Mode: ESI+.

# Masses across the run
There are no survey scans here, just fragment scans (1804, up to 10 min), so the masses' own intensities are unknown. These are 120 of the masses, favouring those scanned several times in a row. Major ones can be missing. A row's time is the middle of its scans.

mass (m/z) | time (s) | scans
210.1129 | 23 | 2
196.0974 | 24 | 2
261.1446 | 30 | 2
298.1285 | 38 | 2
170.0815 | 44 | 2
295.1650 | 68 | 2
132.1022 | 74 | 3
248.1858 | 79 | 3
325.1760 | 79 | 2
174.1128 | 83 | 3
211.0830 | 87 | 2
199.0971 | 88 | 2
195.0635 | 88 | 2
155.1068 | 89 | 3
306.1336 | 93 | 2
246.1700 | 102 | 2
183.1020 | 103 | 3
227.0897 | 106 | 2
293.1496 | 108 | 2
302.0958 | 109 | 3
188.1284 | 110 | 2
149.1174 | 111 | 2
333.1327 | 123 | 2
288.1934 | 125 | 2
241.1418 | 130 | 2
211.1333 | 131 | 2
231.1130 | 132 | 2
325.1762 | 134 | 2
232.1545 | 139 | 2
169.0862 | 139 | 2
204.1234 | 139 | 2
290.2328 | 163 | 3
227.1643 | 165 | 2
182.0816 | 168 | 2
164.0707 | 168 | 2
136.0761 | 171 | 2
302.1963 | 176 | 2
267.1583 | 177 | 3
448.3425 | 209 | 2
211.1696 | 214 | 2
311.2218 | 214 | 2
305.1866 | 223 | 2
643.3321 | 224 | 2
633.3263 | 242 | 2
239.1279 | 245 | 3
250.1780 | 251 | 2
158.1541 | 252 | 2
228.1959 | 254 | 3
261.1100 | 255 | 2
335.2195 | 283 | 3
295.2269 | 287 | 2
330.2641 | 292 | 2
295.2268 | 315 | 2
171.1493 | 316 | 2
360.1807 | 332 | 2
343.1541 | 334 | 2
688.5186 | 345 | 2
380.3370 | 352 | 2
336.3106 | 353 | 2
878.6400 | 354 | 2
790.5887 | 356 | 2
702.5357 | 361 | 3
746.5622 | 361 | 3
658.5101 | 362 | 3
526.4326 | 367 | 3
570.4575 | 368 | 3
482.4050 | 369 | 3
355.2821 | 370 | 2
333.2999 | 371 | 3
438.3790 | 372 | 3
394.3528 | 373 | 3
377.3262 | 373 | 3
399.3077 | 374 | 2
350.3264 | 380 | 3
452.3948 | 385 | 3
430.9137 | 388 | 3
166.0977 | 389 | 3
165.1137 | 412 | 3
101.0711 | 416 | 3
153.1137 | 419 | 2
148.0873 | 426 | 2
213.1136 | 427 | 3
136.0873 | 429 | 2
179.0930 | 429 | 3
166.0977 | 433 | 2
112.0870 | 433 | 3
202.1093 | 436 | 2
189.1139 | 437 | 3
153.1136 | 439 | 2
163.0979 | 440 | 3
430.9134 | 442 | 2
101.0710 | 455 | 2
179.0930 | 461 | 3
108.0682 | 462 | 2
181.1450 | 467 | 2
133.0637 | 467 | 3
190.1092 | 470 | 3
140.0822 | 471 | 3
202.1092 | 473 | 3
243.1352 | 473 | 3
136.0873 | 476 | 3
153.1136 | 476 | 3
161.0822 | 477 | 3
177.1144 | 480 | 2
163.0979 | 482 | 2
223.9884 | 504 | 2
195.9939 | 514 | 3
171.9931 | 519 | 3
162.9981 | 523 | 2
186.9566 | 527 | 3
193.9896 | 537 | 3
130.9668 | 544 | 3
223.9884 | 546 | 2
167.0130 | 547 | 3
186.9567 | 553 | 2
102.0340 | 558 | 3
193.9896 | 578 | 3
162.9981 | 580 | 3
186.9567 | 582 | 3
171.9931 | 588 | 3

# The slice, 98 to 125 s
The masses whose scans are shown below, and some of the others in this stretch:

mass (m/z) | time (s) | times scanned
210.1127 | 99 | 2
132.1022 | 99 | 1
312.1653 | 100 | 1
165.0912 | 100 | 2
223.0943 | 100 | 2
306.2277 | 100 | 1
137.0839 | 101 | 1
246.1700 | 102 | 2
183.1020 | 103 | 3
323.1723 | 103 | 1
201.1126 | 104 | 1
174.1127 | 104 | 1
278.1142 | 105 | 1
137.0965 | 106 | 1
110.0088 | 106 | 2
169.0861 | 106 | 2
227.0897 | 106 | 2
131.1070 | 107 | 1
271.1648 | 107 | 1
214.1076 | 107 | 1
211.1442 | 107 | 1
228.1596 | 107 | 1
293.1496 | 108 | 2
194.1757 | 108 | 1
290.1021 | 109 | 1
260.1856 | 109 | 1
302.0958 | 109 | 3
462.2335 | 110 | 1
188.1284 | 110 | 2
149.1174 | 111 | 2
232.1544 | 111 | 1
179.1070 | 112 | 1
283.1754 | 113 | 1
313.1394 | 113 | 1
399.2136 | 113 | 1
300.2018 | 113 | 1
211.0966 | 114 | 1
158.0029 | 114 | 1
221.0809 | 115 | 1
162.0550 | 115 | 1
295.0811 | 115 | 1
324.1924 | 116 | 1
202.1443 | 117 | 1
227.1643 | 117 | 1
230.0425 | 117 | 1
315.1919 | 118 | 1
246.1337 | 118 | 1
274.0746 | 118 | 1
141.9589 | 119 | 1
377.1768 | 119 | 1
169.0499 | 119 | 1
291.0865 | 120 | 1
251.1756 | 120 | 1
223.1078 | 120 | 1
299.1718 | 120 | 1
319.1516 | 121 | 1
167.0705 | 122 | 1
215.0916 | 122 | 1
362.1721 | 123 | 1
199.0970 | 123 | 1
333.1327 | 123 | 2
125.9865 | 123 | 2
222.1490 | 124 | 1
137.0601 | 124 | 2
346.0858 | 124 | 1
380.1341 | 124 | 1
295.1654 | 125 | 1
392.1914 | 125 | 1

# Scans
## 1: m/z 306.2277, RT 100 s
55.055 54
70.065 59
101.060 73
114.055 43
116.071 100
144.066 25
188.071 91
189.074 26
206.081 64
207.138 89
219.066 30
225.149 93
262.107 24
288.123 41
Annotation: Tentative composition C15H32NO5+.
Peak assignments:
  55.055 = C4H7+
  70.065 = C4H8N+
  101.060 = C5H9O2+
  114.055 = C5H8NO2+
  116.071 = C5H10NO2+ loss of C10H22O3
  144.066 = C6H10NO3+
  207.138 = C13H19O2+
  225.149 = C13H21O3+

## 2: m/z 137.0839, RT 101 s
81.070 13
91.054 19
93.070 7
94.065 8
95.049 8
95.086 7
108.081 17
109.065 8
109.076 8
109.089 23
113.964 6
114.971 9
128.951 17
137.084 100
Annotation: Neutral losses: CO to 109.089. Small ions: 109.076 C6H9N2+, 109.065 C7H9O+, 108.081 C7H10N+, 95.086 C7H11+, 95.049 C6H7O+, 94.065 C6H8N+, 93.070 C7H9+, 91.054 C7H7+, 81.070 C6H9+. Possible markers: 91.054 (benzyl or tropylium). Formula: undetermined. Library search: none.

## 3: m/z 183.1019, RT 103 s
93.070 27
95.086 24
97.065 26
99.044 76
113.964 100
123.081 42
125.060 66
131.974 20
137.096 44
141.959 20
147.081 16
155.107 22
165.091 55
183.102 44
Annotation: Likely formula C10H14O3 ([M+H]+, ion C10H15O3+).
Peak assignments:
  93.070 = C7H9+ loss of C3H6O3
  95.086 = C7H11+ loss of C3H4O3
  97.065 = C6H9O+ loss of C4H6O2
  99.044 = C5H7O2+ loss of C5H8O
  123.081 = C8H11O+ loss of C2H4O2
  125.060 = C7H9O2+ loss of C3H6O
  137.096 = C9H13O+ loss of CH2O2
  147.081 = C10H11O+ loss of 2 H2O
  155.107 = C9H15O2+ loss of CO
  165.091 = C10H13O2+ loss of H2O
  183.102 = precursor

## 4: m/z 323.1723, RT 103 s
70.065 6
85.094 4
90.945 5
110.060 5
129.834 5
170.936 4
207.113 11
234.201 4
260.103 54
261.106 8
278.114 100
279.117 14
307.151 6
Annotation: Likely formula C15H22N4O4 ([M+H]+, ion C15H23N4O4+). This scan alone may not settle the call.
Peak assignments:
  70.065 = C4H8N+
  110.060 = C6H8NO+
  207.113 = C11H15N2O2+ loss of C4H8N2O2
  260.103 = C13H14N3O3+
  278.114 = C13H16N3O4+ loss of C2H7N

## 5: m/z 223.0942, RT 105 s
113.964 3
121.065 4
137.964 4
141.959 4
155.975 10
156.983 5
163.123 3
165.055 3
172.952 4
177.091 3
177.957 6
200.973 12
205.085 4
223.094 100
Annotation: Tentative composition C10H16NaO4+. This scan alone may not settle the call.

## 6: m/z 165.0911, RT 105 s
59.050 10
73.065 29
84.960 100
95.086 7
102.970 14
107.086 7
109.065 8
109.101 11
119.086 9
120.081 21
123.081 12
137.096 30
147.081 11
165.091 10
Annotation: Neutral losses: H2O to 147.081, CO to 137.096, C2H2O to 123.081. Small ions: 137.096 C9H13O+, 123.081 C8H11O+, 120.081 C8H10N+, 119.086 C9H11+, 109.101 C8H13+, 109.065 C7H9O+, 107.086 C8H11+, 95.086 C7H11+, 73.065 C4H9O+, 59.050 C3H7O+. Possible markers: 120.081 (phenylalanine immonium). Formula: undetermined. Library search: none.

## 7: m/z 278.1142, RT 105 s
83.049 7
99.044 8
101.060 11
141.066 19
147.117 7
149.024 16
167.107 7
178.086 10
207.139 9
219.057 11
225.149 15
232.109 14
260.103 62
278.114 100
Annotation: Likely formula C13H15N3O4 ([M+H]+, ion C13H16N3O4+).
Peak assignments:
  83.049 = C5H7O+ loss of C8H9N3O3
  99.044 = C5H7O2+ loss of C8H9N3O2
  101.060 = C5H9O2+ loss of C8H7N3O2
  141.066 = C6H9N2O2+ loss of C7H7NO2
  147.117 = C11H15+ loss of C2HN3O4
  149.024 = C8H5O3+ loss of C5H11N3O
  167.107 = C10H15O2+ loss of C3HN3O2
  178.086 = C10H12NO2+ loss of C3H4N2O2
  232.109 = C12H14N3O2+ loss of CH2O2
  260.103 = C13H14N3O3+ loss of H2O
  278.114 = precursor
Chance of each structure for C13H15N3O4 [M+H]+:
  CC(C)CCc1cc(C(=O)O)nc2nc(O)[nH]c(=O)c12, p=0.38
  something else, p=0.62

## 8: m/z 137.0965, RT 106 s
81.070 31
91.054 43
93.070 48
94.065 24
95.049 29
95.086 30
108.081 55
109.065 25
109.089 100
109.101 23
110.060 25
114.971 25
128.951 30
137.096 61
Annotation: Tentative composition C9H13O+.

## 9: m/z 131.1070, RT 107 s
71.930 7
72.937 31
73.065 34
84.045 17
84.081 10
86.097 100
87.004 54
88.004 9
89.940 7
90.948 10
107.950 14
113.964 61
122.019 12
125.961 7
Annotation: Small ions: 86.097 C5H12N+, 84.081 C5H10N+, 73.065 C4H9O+. Possible markers: 86.097 (leucine or isoleucine immonium). Formula: undetermined. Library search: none.

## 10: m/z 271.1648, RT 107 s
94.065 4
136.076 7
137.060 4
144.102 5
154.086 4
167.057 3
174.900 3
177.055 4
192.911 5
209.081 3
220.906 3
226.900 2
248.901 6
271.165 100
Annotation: Tentative composition C13H23N2O4+. This scan alone may not settle the call.
Peak assignments:
  94.065 = C6H8N+ loss of C7H15NO4
  136.076 = C8H10NO+ loss of C5H13NO3
  137.060 = C8H9O2+ loss of C5H14N2O2
  144.102 = C7H14NO2+ loss of C6H9NO2
  154.086 = C8H12NO2+ loss of C5H11NO2
  271.165 = precursor

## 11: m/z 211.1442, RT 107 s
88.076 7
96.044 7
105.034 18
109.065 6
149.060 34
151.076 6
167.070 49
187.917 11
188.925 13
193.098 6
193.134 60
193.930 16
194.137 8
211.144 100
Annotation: Ion formula C11H19N2O2+; adduct and structure open.

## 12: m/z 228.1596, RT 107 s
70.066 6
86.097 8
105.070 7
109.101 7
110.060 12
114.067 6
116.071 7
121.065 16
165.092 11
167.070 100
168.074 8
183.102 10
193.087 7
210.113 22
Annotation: Likely formula C12H18O3 ([M+NH4]+, ion C12H22NO3+). Much of the strong signal is not assigned to this ion.

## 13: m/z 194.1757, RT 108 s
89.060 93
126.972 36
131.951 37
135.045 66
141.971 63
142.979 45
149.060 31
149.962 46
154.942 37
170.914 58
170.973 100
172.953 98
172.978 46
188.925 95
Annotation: Formula: undetermined. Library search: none.

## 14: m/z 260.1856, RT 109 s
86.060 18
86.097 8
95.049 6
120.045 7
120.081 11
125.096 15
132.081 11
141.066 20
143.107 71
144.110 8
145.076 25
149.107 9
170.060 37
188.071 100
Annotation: Ion formula C13H26NO4+; adduct and structure open. This scan alone may not settle the call.

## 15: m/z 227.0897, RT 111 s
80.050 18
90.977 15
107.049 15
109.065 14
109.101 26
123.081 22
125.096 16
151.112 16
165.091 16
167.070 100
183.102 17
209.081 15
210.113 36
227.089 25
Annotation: Small ions: 151.112 C10H15O+, 125.096 C8H13O+, 123.081 C8H11O+, 109.101 C8H13+, 109.065 C7H9O+, 107.049 C7H7O+, 80.050 C5H6N+. Formula: undetermined. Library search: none.

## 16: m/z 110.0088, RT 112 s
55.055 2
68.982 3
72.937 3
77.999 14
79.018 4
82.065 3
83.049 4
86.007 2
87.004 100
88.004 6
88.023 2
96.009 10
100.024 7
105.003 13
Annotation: Reads as magnesium adduct ion (MgC3H4NO2+).

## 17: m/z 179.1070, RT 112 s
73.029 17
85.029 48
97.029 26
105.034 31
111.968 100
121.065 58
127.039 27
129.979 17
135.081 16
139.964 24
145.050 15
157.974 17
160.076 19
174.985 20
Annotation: Small ions: 135.081 C9H11O+, 121.065 C8H9O+, 97.029 C5H5O2+, 85.029 C4H5O2+, 73.029 C3H5O2+. Formula: undetermined. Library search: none.

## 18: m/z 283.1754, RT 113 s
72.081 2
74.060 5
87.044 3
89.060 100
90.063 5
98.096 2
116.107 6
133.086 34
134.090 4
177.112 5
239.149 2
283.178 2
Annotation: [M+H]+, C12H26O7, C(COCCOCCOCCOCCO)OCCO, Hexaethylene glycol [level 2]. Compound class: Organooxygen compounds.
Peak assignments:
  87.044 = C4H7O2+
  89.060 = C4H9O2+ (*CCOCCO)
  133.086 = C6H13O3+ (*CCOCCOCCO)
  177.112 = C8H17O4+ (*CCOCCOCCOCCO)
  239.149 = C10H23O6+ loss of C2H4O
  283.178 = precursor

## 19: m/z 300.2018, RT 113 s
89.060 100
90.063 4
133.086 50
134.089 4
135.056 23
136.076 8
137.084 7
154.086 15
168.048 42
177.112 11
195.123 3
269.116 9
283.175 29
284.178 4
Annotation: Elutes with scan 18, and the two masses fit one molecule, C12H26O7, as [M+H]+ there and [M+NH4]+ here. Likely Hexaethylene glycol, OCCOCCOCCOCCOCCOCCO (C12H26O7, [M+NH4]+). Likely class: Organooxygen compounds.
Peak assignments:
  89.060 = C4H9O2+ (*CCOCCO)
  133.086 = C6H13O3+ (*CCOCCOCCO)
  154.086 = C8H12NO2+
  283.175 = C12H27O7+ loss of NH3
Chance of each structure for C12H26O7 [M+NH4]+:
  Hexaethylene glycol, OCCOCCOCCOCCOCCOCCO, p=0.81
  something else, p=0.19

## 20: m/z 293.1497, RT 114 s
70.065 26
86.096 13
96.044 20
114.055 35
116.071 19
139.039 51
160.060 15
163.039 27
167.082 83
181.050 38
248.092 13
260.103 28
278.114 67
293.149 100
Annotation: Tentative composition C15H21N2O4+. This scan alone may not settle the call.
Peak assignments:
  70.065 = C4H8N+
  86.096 = C5H12N+
  96.044 = C5H6NO+ loss of C10H15NO3
  114.055 = C5H8NO2+ loss of C10H13NO2
  116.071 = C5H10NO2+ loss of C10H11NO2
  139.039 = C7H7O3+ loss of C8H14N2O
  160.060 = C6H10NO4+ loss of C9H11N
  163.039 = C9H7O3+ loss of C6H14N2O
  167.082 = C8H11N2O2+ loss of C7H10O2
  181.050 = C9H9O4+ loss of C6H12N2
  248.092 = C13H14NO4+ loss of C2H7N
  293.149 = precursor

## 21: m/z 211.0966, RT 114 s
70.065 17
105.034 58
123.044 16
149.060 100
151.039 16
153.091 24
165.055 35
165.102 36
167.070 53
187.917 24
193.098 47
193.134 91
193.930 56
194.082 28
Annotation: Neutral losses: C2H6O to 165.055. Small ions: 165.102 C9H13N2O+, 123.044 C7H7O2+, 70.065 C4H8N+. Possible markers: 70.065 (proline immonium). Formula: undetermined. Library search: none.

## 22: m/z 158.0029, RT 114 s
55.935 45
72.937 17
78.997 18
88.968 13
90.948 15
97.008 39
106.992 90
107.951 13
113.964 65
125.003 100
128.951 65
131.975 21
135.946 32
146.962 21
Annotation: Reads as iron adduct ion (FeC5H10O2+).

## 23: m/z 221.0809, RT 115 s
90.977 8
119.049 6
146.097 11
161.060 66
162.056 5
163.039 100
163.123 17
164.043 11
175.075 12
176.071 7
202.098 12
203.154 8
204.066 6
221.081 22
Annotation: Tentatively hispolon, CC(=O)C=C(O)C=Cc1ccc(O)c(O)c1 (C12H12O4, [M+H]+).
Peak assignments:
  119.049 = C8H7O+ loss of C4H6O3
  161.060 = C10H9O2+ loss of C2H4O2
  163.039 = C9H7O3+ loss of C3H6O
  175.075 = C11H11O2+ loss of CH2O2
  221.081 = precursor
Chance of each structure for C12H12O4 [M+H]+:
  hispolon, CC(=O)C=C(O)C=Cc1ccc(O)c(O)c1, p=0.63
  something else, p=0.37

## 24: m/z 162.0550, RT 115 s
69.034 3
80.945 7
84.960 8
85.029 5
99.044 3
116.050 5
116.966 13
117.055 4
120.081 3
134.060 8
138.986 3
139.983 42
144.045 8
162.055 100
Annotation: Ion formula C9H8NO2+; adduct and structure open. May be an in-source fragment.

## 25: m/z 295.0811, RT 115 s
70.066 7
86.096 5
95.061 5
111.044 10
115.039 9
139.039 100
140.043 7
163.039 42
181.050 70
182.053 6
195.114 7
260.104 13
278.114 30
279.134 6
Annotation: Tentative composition C14H15O7+.
Peak assignments:
  111.044 = C6H7O2+ loss of C8H8O5
  115.039 = C5H7O3+ loss of C9H8O4
  139.039 = C7H7O3+ loss of C7H8O4
  163.039 = C9H7O3+ loss of C5H8O4
  181.050 = C9H9O4+ loss of C5H6O3

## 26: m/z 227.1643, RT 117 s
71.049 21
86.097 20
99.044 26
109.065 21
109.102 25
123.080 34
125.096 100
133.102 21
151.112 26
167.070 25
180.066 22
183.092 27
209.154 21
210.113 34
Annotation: Neutral losses: H2O to 209.154. Small ions: 151.112 C10H15O+, 125.096 C8H13O+, 123.080 C8H11O+, 109.102 C8H13+, 109.065 C7H9O+, 99.044 C5H7O2+, 71.049 C4H7O+. Formula: undetermined. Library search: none.

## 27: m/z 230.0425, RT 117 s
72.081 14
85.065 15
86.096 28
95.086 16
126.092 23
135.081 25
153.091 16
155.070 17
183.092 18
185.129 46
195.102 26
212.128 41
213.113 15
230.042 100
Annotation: Ion formula C10H9NNaO4+; adduct and structure open. This ion alone may not settle the call. Much of the strong signal is not assigned to this ion.

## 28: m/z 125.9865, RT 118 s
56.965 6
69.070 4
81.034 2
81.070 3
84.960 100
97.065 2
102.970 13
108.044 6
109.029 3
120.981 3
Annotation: Reads as calcium adduct ion (CaC3H4NO2+).

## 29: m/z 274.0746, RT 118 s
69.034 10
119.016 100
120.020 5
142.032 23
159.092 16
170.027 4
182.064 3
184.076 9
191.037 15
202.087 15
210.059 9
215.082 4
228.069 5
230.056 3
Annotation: Tentative composition C11H16NO5S+. This scan alone may not settle the call.
Peak assignments:
  69.034 = C4H5O+
  119.016 = C4H7O2S+ loss of C7H9NO3
  142.032 = C6H8NOS+ loss of C5H8O4
  170.027 = C7H8NO2S+ loss of C4H8O3
  191.037 = C7H11O4S+ loss of C4H5NO
  210.059 = C10H12NO2S+ loss of CH2O2 + H2O
  228.069 = C10H14NO3S+ loss of CH2O2

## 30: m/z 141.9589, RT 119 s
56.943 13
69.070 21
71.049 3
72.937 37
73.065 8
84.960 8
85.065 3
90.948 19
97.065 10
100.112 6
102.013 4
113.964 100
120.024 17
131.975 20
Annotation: Reads as inorganic or metal-containing ion.

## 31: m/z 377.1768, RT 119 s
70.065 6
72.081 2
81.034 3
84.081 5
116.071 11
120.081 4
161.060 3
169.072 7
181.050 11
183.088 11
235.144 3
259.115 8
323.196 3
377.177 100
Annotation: Small ions: 169.072 C6H9N4O2+, 120.081 C8H10N+, 116.071 C5H10NO2+, 84.081 C5H10N+, 81.034 C5H5O+, 72.081 C4H10N+, 70.065 C4H8N+. Possible markers: 120.081 (phenylalanine immonium), 84.081 (lysine or pipecolate immonium), 70.065 (proline immonium). Formula: undetermined. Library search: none.

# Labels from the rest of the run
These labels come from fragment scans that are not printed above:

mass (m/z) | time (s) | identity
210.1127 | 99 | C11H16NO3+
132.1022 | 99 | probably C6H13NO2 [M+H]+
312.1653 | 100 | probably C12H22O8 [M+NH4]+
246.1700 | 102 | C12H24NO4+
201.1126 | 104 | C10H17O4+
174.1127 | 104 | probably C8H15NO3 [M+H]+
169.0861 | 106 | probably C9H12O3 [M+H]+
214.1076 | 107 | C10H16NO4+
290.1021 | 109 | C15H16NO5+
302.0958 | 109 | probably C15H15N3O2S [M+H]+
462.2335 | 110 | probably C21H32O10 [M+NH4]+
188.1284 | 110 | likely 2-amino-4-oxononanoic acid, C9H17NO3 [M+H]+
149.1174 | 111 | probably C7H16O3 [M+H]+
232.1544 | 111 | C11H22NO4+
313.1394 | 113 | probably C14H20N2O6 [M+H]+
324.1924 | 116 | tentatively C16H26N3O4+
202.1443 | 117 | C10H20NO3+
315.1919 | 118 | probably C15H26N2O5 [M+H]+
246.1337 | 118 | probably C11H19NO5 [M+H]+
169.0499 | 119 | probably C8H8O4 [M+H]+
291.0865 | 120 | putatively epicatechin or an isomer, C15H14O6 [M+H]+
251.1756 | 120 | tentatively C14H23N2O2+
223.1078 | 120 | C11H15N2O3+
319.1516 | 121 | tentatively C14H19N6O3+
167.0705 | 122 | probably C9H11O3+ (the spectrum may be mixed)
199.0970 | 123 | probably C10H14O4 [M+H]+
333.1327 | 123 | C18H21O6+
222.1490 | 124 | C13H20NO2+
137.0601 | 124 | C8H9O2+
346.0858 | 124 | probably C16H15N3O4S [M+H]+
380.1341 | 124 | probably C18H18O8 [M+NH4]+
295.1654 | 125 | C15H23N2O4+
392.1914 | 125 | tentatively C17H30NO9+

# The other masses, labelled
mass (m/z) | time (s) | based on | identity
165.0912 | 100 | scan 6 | no label
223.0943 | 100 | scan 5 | tentatively C10H16NaO4+
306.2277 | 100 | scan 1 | tentatively C15H32NO5+
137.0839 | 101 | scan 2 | no label
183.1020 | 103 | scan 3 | probably C10H14O3 [M+H]+
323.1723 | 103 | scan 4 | probably C15H22N4O4 [M+H]+
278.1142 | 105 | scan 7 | probably C13H15N3O4 [M+H]+
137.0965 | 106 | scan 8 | tentatively C9H13O+
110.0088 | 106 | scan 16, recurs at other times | probably a magnesium adduct ion (perhaps background, or a peak's tail)
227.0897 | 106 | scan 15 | no label
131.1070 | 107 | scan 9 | no label
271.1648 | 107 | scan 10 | tentatively C13H23N2O4+
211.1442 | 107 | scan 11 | probably C11H19N2O2+
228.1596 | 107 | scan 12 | probably C12H18O3 [M+NH4]+ (the spectrum may be mixed)
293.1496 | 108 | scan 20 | tentatively C15H21N2O4+
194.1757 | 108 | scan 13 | no label
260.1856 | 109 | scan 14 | probably C13H26NO4+
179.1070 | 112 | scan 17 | no label
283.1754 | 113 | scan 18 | putatively Hexaethylene glycol, C12H26O7 [M+H]+, usually a lab contaminant
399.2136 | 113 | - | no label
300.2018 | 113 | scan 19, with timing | probably [M+NH4]+ of the molecule that gives 283.1754 (putatively Hexaethylene glycol), usually a lab contaminant
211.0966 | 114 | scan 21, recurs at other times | no label (perhaps background, or a peak's tail)
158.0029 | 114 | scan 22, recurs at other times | probably an iron adduct ion (perhaps background, or a peak's tail)
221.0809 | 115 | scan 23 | tentatively hispolon, C12H12O4 [M+H]+
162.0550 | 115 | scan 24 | probably C9H8NO2+
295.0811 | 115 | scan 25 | tentatively C14H15O7+
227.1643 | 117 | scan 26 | no label
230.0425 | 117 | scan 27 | probably C10H9NNaO4+ (the spectrum may be mixed)
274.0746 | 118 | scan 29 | tentatively C11H16NO5S+
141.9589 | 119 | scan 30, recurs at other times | probably an inorganic or metal-containing ion (perhaps background, or a peak's tail)
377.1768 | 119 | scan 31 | no label
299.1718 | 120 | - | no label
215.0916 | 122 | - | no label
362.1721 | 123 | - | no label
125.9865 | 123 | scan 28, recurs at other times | probably a calcium adduct ion (perhaps background, or a peak's tail)

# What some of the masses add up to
- At 113 s, 2 masses probably come from one molecule, putatively Hexaethylene glycol (C12H26O7), usually a lab contaminant: 283.1754 [M+H]+ and 300.2018 [M+NH4]+.